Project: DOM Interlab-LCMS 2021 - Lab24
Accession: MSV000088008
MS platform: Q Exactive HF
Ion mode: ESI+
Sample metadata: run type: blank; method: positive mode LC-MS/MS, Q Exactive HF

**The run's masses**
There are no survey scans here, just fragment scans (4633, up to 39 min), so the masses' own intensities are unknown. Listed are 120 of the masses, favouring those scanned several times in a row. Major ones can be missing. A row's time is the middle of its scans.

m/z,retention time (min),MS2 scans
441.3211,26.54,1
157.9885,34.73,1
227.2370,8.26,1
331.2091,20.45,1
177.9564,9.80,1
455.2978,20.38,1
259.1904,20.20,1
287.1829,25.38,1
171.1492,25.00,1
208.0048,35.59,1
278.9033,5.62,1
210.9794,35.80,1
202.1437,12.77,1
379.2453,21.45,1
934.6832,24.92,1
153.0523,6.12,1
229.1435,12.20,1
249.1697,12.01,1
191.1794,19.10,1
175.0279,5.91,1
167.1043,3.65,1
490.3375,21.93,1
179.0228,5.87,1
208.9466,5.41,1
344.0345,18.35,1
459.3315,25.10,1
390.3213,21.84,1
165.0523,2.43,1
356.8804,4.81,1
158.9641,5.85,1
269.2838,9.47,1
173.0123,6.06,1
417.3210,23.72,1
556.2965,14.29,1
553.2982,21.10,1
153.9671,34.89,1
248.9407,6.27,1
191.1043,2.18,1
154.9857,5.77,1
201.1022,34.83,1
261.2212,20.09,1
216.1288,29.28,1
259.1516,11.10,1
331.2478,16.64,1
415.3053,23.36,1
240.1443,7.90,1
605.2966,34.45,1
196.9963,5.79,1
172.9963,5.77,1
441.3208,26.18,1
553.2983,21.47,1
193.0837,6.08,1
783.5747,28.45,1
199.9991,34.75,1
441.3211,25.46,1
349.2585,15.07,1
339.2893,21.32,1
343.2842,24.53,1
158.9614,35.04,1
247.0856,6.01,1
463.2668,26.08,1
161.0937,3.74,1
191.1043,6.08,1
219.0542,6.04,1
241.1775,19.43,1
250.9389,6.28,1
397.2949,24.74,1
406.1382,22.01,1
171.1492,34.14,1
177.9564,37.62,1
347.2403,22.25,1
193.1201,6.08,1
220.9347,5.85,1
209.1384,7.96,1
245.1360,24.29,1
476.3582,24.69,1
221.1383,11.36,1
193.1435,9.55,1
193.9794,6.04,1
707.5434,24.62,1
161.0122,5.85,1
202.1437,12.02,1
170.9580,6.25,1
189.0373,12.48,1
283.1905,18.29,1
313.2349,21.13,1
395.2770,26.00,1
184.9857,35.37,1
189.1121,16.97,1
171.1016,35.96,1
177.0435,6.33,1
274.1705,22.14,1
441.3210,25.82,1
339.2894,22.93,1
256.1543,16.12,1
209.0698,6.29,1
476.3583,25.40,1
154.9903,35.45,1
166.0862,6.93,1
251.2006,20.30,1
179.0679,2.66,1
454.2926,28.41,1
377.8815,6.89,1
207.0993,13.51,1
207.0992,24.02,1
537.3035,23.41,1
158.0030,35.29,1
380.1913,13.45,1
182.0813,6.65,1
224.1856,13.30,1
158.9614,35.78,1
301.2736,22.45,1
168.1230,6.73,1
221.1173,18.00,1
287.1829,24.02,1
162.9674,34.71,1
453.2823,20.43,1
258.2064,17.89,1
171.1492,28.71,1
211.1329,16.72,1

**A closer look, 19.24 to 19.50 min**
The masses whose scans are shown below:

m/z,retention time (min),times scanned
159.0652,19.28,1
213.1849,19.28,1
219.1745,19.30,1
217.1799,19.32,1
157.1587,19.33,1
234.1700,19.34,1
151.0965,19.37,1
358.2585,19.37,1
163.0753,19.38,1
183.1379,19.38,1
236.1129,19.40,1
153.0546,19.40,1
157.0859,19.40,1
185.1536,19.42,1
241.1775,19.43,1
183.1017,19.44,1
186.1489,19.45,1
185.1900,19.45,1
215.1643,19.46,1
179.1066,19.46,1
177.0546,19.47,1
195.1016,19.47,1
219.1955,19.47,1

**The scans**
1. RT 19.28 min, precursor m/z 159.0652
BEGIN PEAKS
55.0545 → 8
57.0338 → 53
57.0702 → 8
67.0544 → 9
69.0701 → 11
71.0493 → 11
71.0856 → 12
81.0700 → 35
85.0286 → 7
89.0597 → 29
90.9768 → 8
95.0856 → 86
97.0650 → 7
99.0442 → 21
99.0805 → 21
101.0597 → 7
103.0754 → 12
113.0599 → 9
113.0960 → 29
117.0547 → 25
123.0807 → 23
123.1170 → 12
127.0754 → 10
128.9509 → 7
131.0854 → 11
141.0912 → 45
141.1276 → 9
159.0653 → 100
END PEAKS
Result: Ion C7H11O4+, likely [M+H]+ of C7H10O4; structure open. (p = 0.83).
Peaks: 159.0653 C7H11O4+ precursor; 117.0547 C5H9O3+ (loss of C2H2O); 113.0599 C6H9O2+ (loss of CH2O2); 103.0754 C5H11O2+ (loss of C2O2); 101.0597 C5H9O2+ (loss of C2H2O2); 99.0442 C5H7O2+ (loss of C2H4O2); 97.0650 C6H9O+ (loss of CH2O3); 89.0597 C4H9O2+ (loss of C3H2O2); 85.0286 C4H5O2+ (loss of C3H6O2); 81.0700 C6H9+ (loss of CH2O4); 71.0856 C5H11+ (loss of C2O4); 71.0493 C4H7O+ (loss of C3H4O3); 69.0701 C5H9+ (loss of C2H2O4); 67.0544 C5H7+ (loss of C2H4O4); 57.0702 C4H9+ (loss of C3H2O4); 57.0338 C3H5O+ (loss of C4H6O3); 55.0545 C4H7+ (loss of C3H4O4)

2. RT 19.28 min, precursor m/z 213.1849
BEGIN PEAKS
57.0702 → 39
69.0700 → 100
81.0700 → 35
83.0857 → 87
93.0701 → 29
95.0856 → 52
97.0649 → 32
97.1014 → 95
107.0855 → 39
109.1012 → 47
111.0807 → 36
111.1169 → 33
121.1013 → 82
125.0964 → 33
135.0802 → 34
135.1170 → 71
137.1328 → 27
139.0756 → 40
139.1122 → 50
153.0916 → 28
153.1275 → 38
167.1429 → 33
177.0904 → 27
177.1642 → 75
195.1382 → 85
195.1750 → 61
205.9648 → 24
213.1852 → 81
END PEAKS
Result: Ion C13H25O2+, likely [M+H]+ of C13H24O2; structure open. (p = 0.81).
Peaks: 213.1852 C13H25O2+ precursor; 195.1750 C13H23O+ (loss of H2O); 177.1642 C13H21+ (loss of 2 H2O); 167.1429 C11H19O+ (loss of C2H6O); 153.1275 C10H17O+ (loss of C3H8O); 139.1122 C9H15O+ (loss of C4H10O); 137.1328 C10H17+ (loss of C3H8O2); 135.1170 C10H15+; 125.0964 C8H13O+ (loss of C5H12O); 111.1169 C8H15+ (loss of C5H10O2); 111.0807 C7H11O+ (loss of C6H14O); 109.1012 C8H13+ (loss of C5H12O2); 107.0855 C8H11+; 97.1014 C7H13+ (loss of C6H12O2); 97.0649 C6H9O+ (loss of C7H16O); 95.0856 C7H11+ (loss of C6H14O2); 93.0701 C7H9+; 83.0857 C6H11+ (loss of C7H14O2); 81.0700 C6H9+ (loss of C7H16O2); 69.0700 C5H9+ (loss of C8H16O2); 57.0702 C4H9+ (loss of C9H16O2)

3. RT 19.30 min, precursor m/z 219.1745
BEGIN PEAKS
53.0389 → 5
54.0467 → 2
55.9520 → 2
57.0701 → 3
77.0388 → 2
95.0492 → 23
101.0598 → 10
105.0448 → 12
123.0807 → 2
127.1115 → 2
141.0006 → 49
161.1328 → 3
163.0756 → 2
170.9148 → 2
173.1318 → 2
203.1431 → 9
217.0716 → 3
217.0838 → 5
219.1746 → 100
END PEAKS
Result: Ion formula probably C15H23O+.

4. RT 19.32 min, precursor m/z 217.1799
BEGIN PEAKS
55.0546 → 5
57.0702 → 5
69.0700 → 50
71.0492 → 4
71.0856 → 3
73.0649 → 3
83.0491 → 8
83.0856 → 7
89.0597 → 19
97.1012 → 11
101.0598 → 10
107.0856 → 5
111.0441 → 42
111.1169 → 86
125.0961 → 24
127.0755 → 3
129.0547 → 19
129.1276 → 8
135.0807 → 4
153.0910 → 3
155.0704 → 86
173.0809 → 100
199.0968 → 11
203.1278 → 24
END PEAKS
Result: Ion C12H25O3+, likely [M+H]+ of C12H24O3; structure open.

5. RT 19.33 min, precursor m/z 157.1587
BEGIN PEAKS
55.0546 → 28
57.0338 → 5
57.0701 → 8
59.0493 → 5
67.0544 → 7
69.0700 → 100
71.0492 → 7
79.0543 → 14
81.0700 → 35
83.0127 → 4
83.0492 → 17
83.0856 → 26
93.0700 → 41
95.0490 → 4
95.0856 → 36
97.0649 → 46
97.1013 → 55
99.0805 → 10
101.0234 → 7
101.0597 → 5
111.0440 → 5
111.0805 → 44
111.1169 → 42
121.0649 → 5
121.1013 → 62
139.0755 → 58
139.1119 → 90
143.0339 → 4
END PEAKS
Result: Ion C10H21O+, likely [M+H]+ of C10H20O; structure open.

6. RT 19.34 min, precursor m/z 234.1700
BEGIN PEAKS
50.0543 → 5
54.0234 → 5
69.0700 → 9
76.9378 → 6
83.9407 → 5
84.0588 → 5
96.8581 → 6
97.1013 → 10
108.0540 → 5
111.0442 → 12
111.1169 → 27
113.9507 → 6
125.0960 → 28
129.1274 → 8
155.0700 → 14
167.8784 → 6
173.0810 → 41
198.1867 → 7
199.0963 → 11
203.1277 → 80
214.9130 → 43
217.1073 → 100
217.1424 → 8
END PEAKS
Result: Ion formula C11H24NO4+; adduct and structure open. A better scan would help confirm this. Some main peaks are unassigned, so the spectrum may be mixed.

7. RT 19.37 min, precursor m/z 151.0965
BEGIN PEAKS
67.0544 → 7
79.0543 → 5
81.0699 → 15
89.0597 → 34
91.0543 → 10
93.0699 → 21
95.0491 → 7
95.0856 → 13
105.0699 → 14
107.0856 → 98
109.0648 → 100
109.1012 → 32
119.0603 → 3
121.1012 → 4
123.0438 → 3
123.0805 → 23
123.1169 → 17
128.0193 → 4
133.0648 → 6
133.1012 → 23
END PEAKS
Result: Ion C6H15O4+, likely [M+H]+ of C6H14O4; structure open. Some main peaks are unassigned, so the spectrum may be mixed.

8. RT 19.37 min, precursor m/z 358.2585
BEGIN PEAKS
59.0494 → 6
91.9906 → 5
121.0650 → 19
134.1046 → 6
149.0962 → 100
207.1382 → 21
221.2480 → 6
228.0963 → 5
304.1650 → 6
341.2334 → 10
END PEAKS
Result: Ion formula C19H36NO5+; adduct and structure open. A better scan would help confirm this. (p = 0.93).
Peaks: 341.2334 C19H33O5+ (loss of NH3); 149.0962 C10H13O+; 121.0650 C8H9O+; 59.0494 C3H7O+

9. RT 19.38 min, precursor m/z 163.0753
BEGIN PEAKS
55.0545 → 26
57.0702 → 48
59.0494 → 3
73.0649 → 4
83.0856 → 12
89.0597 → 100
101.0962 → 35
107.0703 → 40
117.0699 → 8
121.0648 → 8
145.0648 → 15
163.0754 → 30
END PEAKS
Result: Ion formula C10H11O2+; adduct and structure open.

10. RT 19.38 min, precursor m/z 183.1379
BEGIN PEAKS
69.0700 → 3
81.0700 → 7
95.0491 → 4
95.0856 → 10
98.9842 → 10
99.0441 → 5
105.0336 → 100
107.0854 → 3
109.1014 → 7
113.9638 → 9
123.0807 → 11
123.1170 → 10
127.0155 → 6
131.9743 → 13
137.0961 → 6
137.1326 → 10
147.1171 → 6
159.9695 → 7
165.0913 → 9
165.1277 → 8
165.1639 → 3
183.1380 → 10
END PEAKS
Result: Ion C11H19O2+, likely [M+H]+ of C11H18O2; structure open. Some main peaks are unassigned, so the spectrum may be mixed.

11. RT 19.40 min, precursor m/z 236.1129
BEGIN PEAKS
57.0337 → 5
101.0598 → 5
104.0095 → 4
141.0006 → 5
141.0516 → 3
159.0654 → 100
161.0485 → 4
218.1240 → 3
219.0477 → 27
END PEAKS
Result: Likely triacetin, CC(=O)OCC(COC(C)=O)OC(C)=O (C9H14O6, [M+NH4]+). (p = 0.80).
Peaks: 159.0654 C7H11O4+ (loss of C2H7NO2); 101.0598 C5H9O2+ (loss of C4H9NO4); 57.0337 C3H5O+ (loss of C6H13NO5)
Chance of each structure for C9H14O6 [M+NH4]+: 0.80 triacetin, CC(=O)OCC(COC(C)=O)OC(C)=O; 0.08 1,1-diacetyloxypropan-2-yl acetate, CC(=O)OC(C)C(OC(C)=O)OC(C)=O; 0.12 not listed

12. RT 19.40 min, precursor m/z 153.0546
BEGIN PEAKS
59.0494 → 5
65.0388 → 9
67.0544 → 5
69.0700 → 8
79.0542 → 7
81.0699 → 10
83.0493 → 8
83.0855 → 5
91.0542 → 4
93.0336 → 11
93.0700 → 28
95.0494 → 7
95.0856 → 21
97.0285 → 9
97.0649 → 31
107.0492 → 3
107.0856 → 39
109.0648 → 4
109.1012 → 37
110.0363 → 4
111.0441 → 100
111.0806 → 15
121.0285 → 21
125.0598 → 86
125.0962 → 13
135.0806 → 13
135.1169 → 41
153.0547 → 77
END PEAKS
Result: Ion C8H9O3+, likely [M+H]+ of C8H8O3; structure open. (p = 0.75).
Peaks: 153.0547 C8H9O3+ precursor; 125.0598 C7H9O2+ (loss of CO); 121.0285 C7H5O2+ (loss of CH4O); 111.0441 C6H7O2+ (loss of C2H2O); 109.0648 C7H9O+ (loss of CO2); 97.0649 C6H9O+ (loss of C2O2); 97.0285 C5H5O2+ (loss of C3H4O); 95.0494 C6H7O+ (loss of C2H2O2); 93.0336 C6H5O+ (loss of C2H4O2); 83.0493 C5H7O+ (loss of C3H2O2); 81.0699 C6H9+ (loss of C2O3); 79.0542 C6H7+ (loss of C2H2O3); 69.0700 C5H9+ (loss of C3O3); 67.0544 C5H7+ (loss of C3H2O3); 65.0388 C5H5+ (loss of C3H4O3)

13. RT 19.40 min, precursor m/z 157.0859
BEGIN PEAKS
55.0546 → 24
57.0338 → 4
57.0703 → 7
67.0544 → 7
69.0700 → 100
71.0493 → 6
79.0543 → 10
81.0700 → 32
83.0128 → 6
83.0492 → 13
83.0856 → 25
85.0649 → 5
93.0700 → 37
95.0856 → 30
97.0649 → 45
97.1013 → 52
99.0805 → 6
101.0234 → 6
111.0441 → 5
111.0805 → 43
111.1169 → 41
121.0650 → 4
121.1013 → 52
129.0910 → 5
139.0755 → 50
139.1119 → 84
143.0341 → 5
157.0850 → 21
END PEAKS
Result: Ion C8H13O3+, likely [M+H]+ of C8H12O3; structure open. (p = 0.76).
Peaks: 157.0850 C8H13O3+ precursor; 139.0755 C8H11O2+ (loss of H2O); 129.0910 C7H13O2+ (loss of CO); 121.0650 C8H9O+ (loss of 2 H2O); 111.0805 C7H11O+ (loss of CH2O2); 111.0441 C6H7O2+ (loss of C2H6O); 101.0234 C4H5O3+ (loss of C4H8); 99.0805 C6H11O+ (loss of C2H2O2); 97.0649 C6H9O+ (loss of C2H4O2); 95.0856 C7H11+ (loss of CH2O3); 93.0700 C7H9+ (loss of CH2O2 + H2O); 85.0649 C5H9O+ (loss of C3H4O2); 83.0856 C6H11+ (loss of C2H2O3); 83.0492 C5H7O+ (loss of C3H6O2); 83.0128 C4H3O2+ (loss of C4H10O); 81.0700 C6H9+ (loss of C2H4O3); 79.0543 C6H7+ (loss of C2H6O3); 71.0493 C4H7O+ (loss of C4H6O2); 69.0700 C5H9+ (loss of C3H4O3); 67.0544 C5H7+ (loss of C3H6O3); 57.0703 C4H9+ (loss of C4H4O3); 57.0338 C3H5O+ (loss of C5H8O2); 55.0546 C4H7+ (loss of C4H6O3)

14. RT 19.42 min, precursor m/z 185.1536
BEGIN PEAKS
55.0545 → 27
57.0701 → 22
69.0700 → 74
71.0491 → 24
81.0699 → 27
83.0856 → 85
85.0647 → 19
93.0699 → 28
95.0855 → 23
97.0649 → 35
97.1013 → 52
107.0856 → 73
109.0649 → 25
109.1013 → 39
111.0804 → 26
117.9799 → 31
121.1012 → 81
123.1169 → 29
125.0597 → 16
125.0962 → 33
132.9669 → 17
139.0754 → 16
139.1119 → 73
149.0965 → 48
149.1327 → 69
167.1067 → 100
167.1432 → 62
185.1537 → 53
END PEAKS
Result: Ion formula C11H21O2+; adduct and structure open. (p = 1.00).
Peaks: 185.1537 C11H21O2+ precursor; 167.1432 C11H19O+ (loss of H2O); 149.1327 C11H17+ (loss of 2 H2O); 139.1119 C9H15O+ (loss of C2H6O); 125.0962 C8H13O+ (loss of C3H8O); 123.1169 C9H15+ (loss of C2H6O2); 121.1012 C9H13+; 111.0804 C7H11O+ (loss of C4H10O); 109.1013 C8H13+ (loss of C3H8O2); 107.0856 C8H11+; 97.1013 C7H13+ (loss of C4H8O2); 97.0649 C6H9O+ (loss of C5H12O); 95.0855 C7H11+ (loss of C4H10O2); 93.0699 C7H9+; 85.0647 C5H9O+ (loss of C6H12O); 83.0856 C6H11+ (loss of C5H10O2); 81.0699 C6H9+ (loss of C5H12O2); 71.0491 C4H7O+ (loss of C7H14O); 69.0700 C5H9+ (loss of C6H12O2); 57.0701 C4H9+ (loss of C7H12O2); 55.0545 C4H7+ (loss of C7H14O2)

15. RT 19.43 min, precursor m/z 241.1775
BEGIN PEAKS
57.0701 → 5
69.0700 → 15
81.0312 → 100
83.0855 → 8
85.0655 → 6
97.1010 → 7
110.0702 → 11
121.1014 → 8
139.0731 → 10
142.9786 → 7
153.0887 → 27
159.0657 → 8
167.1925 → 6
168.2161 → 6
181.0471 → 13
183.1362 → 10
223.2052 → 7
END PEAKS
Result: Ion C12H26NaO3+, likely [M+Na]+ of C12H26O3; structure open. Another ion of the same compound would help confirm this. (p = 0.88).
Peaks: 183.1362 C9H20NaO2+ (loss of C3H6O); 153.0887 C7H14NaO2+ (loss of C5H12O); 139.0731 C6H12NaO2+ (loss of C6H14O); 121.1014 C9H13+; 97.1010 C7H13+; 85.0655 C5H9O+; 83.0855 C6H11+; 81.0312 C3H6NaO+ (loss of C9H20O2); 69.0700 C5H9+; 57.0701 C4H9+ (loss of C8H17NaO3)

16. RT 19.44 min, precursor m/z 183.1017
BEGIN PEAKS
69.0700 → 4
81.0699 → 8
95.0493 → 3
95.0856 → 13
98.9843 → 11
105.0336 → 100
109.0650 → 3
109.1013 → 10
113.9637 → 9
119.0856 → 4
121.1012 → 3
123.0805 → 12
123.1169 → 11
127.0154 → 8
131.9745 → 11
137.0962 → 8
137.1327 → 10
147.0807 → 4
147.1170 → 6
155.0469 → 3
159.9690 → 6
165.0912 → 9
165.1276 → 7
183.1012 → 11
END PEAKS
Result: Ion C10H15O3+, likely [M+H]+ of C10H14O3; structure open. (p = 0.82).
Peaks: 183.1012 C10H15O3+ precursor; 165.0912 C10H13O2+ (loss of H2O); 137.0962 C9H13O+ (loss of CH2O2); 123.0805 C8H11O+ (loss of C2H4O2); 109.1013 C8H13+ (loss of C2H2O3); 105.0336 C7H5O+; 95.0856 C7H11+ (loss of C3H4O3); 81.0699 C6H9+ (loss of C4H6O3)

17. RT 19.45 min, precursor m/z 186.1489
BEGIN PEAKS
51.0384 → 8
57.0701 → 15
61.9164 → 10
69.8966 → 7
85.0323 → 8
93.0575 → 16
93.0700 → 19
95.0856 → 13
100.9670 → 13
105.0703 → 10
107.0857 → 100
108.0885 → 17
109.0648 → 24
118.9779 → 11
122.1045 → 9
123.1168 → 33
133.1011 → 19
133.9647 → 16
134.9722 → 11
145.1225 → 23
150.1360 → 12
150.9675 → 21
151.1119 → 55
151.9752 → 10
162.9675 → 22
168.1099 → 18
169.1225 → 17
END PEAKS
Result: Ion C10H20NO2+, likely [M+NH4]+ of C10H16O2; structure open. (p = 0.94).
Peaks: 169.1225 C10H17O2+ (loss of NH3); 151.1119 C10H15O+ (loss of H2O + NH3); 145.1225 C8H17O2+ (loss of C2H3N); 133.1011 C10H13+ (loss of 2 H2O + NH3); 123.1168 C9H15+ (loss of CH5NO2); 109.0648 C7H9O+; 107.0857 C8H11+; 105.0703 C8H9+; 95.0856 C7H11+ (loss of C3H9NO2); 93.0700 C7H9+; 57.0701 C4H9+ (loss of C6H11NO2)

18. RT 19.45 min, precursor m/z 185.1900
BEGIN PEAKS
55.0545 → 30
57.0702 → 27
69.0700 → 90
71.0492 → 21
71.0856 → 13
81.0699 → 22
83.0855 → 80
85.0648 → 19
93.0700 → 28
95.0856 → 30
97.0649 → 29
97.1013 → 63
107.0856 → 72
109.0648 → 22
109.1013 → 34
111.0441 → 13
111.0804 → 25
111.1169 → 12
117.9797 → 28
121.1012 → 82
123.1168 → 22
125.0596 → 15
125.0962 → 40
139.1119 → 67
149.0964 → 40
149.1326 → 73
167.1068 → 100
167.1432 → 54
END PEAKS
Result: Ion C12H25O+, likely [M+H]+ of C12H24O; structure open.

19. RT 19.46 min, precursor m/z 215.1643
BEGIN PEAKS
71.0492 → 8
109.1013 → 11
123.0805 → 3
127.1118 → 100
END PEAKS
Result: Ion C12H23O3+, likely [M+H]+ of C12H22O3; structure open. (p = 0.91).
Peaks: 127.1118 C8H15O+ (loss of C4H8O2); 109.1013 C8H13+ (loss of C4H10O3); 71.0492 C4H7O+ (loss of C8H16O2)

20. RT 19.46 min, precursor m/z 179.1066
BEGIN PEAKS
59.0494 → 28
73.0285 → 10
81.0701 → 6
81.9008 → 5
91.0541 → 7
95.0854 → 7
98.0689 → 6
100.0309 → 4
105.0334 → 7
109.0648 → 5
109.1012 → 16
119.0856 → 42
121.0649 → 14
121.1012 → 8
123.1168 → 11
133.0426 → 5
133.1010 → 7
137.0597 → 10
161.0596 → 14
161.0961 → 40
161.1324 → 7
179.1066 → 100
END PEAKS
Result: Ion formula C11H15O2+; adduct and structure open. (p = 1.00).
Peaks: 179.1066 C11H15O2+ precursor; 161.0961 C11H13O+ (loss of H2O); 137.0597 C8H9O2+ (loss of C3H6); 133.1010 C10H13+ (loss of CH2O2); 123.1168 C9H15+ (loss of C2O2); 121.1012 C9H13+ (loss of C2H2O2); 121.0649 C8H9O+ (loss of C3H6O); 119.0856 C9H11+ (loss of C2H4O2); 109.1012 C8H13+ (loss of C3H2O2); 109.0648 C7H9O+ (loss of C4H6O); 105.0334 C7H5O+ (loss of C4H10O); 95.0854 C7H11+ (loss of C4H4O2); 91.0541 C7H7+ (loss of C4H8O2); 81.0701 C6H9+ (loss of C5H6O2); 73.0285 C3H5O2+ (loss of C8H10); 59.0494 C3H7O+ (loss of C8H8O)

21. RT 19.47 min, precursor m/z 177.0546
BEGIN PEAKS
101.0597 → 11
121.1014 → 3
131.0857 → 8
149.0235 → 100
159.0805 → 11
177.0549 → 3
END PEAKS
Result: Tentatively Monoethyl phthalate, CCOC(=O)c1ccccc1C(=O)O or a related isomer (C10H10O4, [M+H-H2O]+). (p = 0.61).
Peaks: 177.0549 C10H9O3+ precursor; 149.0235 C8H5O3+ (loss of C2H4)
Chance of each structure for C10H10O4 [M+H-H2O]+: 0.27 Monoethyl phthalate, CCOC(=O)c1ccccc1C(=O)O; 0.73 not listed

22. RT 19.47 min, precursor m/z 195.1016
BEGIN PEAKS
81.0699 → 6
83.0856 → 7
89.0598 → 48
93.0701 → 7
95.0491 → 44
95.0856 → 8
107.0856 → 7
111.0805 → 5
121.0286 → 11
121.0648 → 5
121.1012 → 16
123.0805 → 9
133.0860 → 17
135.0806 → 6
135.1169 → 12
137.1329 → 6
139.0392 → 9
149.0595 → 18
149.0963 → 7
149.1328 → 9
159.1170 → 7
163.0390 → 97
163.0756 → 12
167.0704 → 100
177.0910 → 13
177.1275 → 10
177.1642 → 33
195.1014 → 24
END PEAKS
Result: Ion C11H15O3+, likely [M+H]+ of C11H14O3; structure open. (p = 0.91).
Peaks: 195.1014 C11H15O3+ precursor; 177.0910 C11H13O2+ (loss of H2O); 167.0704 C9H11O3+ (loss of C2H4); 163.0756 C10H11O2+ (loss of CH4O); 149.0963 C10H13O+ (loss of CH2O2); 149.0595 C9H9O2+ (loss of C2H6O); 139.0392 C7H7O3+ (loss of C4H8); 135.0806 C9H11O+ (loss of C2H4O2); 123.0805 C8H11O+ (loss of C3H4O2); 121.1012 C9H13+ (loss of C2H2O3); 121.0648 C8H9O+ (loss of C3H6O2); 121.0286 C7H5O2+ (loss of C4H10O); 111.0805 C7H11O+ (loss of C4H4O2); 107.0856 C8H11+ (loss of C3H4O3); 95.0856 C7H11+ (loss of C4H4O3); 95.0491 C6H7O+ (loss of C5H8O2); 93.0701 C7H9+ (loss of C4H6O3); 83.0856 C6H11+ (loss of C5H4O3); 81.0699 C6H9+ (loss of C5H6O3)
Chance of each structure for C11H14O3 [M+H]+: 0.08 Deoxyarbutin, Oc1ccc(OC2CCCCO2)cc1; 0.05 Ethyl 4-ethoxybenzoate, CCOC(=O)c1ccc(OCC)cc1; 0.87 not listed

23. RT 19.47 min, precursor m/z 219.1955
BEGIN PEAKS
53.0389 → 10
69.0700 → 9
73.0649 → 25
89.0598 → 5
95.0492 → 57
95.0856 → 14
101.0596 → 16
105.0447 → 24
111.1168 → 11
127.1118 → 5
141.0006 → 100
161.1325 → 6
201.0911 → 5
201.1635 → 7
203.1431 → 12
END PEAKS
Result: Elutes with scan 15, and together they fit one molecule, C12H26O3, as [M+Na]+ there and [M+H]+ here. That would make the ion C12H27O3+.

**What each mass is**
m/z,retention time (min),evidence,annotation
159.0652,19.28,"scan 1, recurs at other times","probably C7H10O4 [M+H]+ (perhaps background, or a peak's tail)"
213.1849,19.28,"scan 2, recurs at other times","probably C13H24O2 [M+H]+ (perhaps background, or a peak's tail)"
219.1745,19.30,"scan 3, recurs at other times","tentatively C15H23O+ (perhaps background, or a peak's tail)"
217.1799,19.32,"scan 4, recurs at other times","probably C12H24O3 [M+H]+ (perhaps background, or a peak's tail)"
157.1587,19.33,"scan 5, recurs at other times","probably C10H20O [M+H]+ (perhaps background, or a peak's tail)"
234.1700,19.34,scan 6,probably C11H24NO4+ (the spectrum may be mixed)
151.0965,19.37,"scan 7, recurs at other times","probably C6H14O4 [M+H]+ (the spectrum may be mixed) (perhaps background, or a peak's tail)"
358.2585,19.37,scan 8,probably C19H36NO5+
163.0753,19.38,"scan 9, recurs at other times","probably C10H11O2+ (perhaps background, or a peak's tail)"
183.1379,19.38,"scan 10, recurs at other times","probably C11H18O2 [M+H]+ (the spectrum may be mixed) (perhaps background, or a peak's tail)"
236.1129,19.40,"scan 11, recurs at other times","likely triacetin, C9H14O6 [M+NH4]+ (perhaps background, or a peak's tail)"
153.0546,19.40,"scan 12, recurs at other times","probably C8H8O3 [M+H]+ (perhaps background, or a peak's tail)"
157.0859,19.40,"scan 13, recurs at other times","probably C8H12O3 [M+H]+ (perhaps background, or a peak's tail)"
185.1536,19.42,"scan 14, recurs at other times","C11H21O2+ (perhaps background, or a peak's tail)"
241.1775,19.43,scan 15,probably C12H26O3 [M+Na]+
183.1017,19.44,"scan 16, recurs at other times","probably C10H14O3 [M+H]+ (perhaps background, or a peak's tail)"
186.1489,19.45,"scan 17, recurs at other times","probably C10H16O2 [M+NH4]+ (perhaps background, or a peak's tail)"
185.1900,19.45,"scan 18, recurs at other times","probably C12H24O [M+H]+ (perhaps background, or a peak's tail)"
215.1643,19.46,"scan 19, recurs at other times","probably C12H22O3 [M+H]+ (perhaps background, or a peak's tail)"
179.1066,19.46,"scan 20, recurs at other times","C11H15O2+ (perhaps background, or a peak's tail)"
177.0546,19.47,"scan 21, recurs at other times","tentatively Monoethyl phthalate or an isomer, C10H10O4 [M+H-H2O]+, usually a lab contaminant (perhaps background, or a peak's tail)"
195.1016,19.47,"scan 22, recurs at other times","probably C11H14O3 [M+H]+ (perhaps background, or a peak's tail)"
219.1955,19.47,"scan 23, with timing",probably [M+H]+ of the molecule that gives 241.1775 (C12H26O3)

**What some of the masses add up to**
- At 19.43 min, 2 masses probably come from one molecule, C12H26O3: 241.1775 [M+Na]+ and 219.1955 [M+H]+.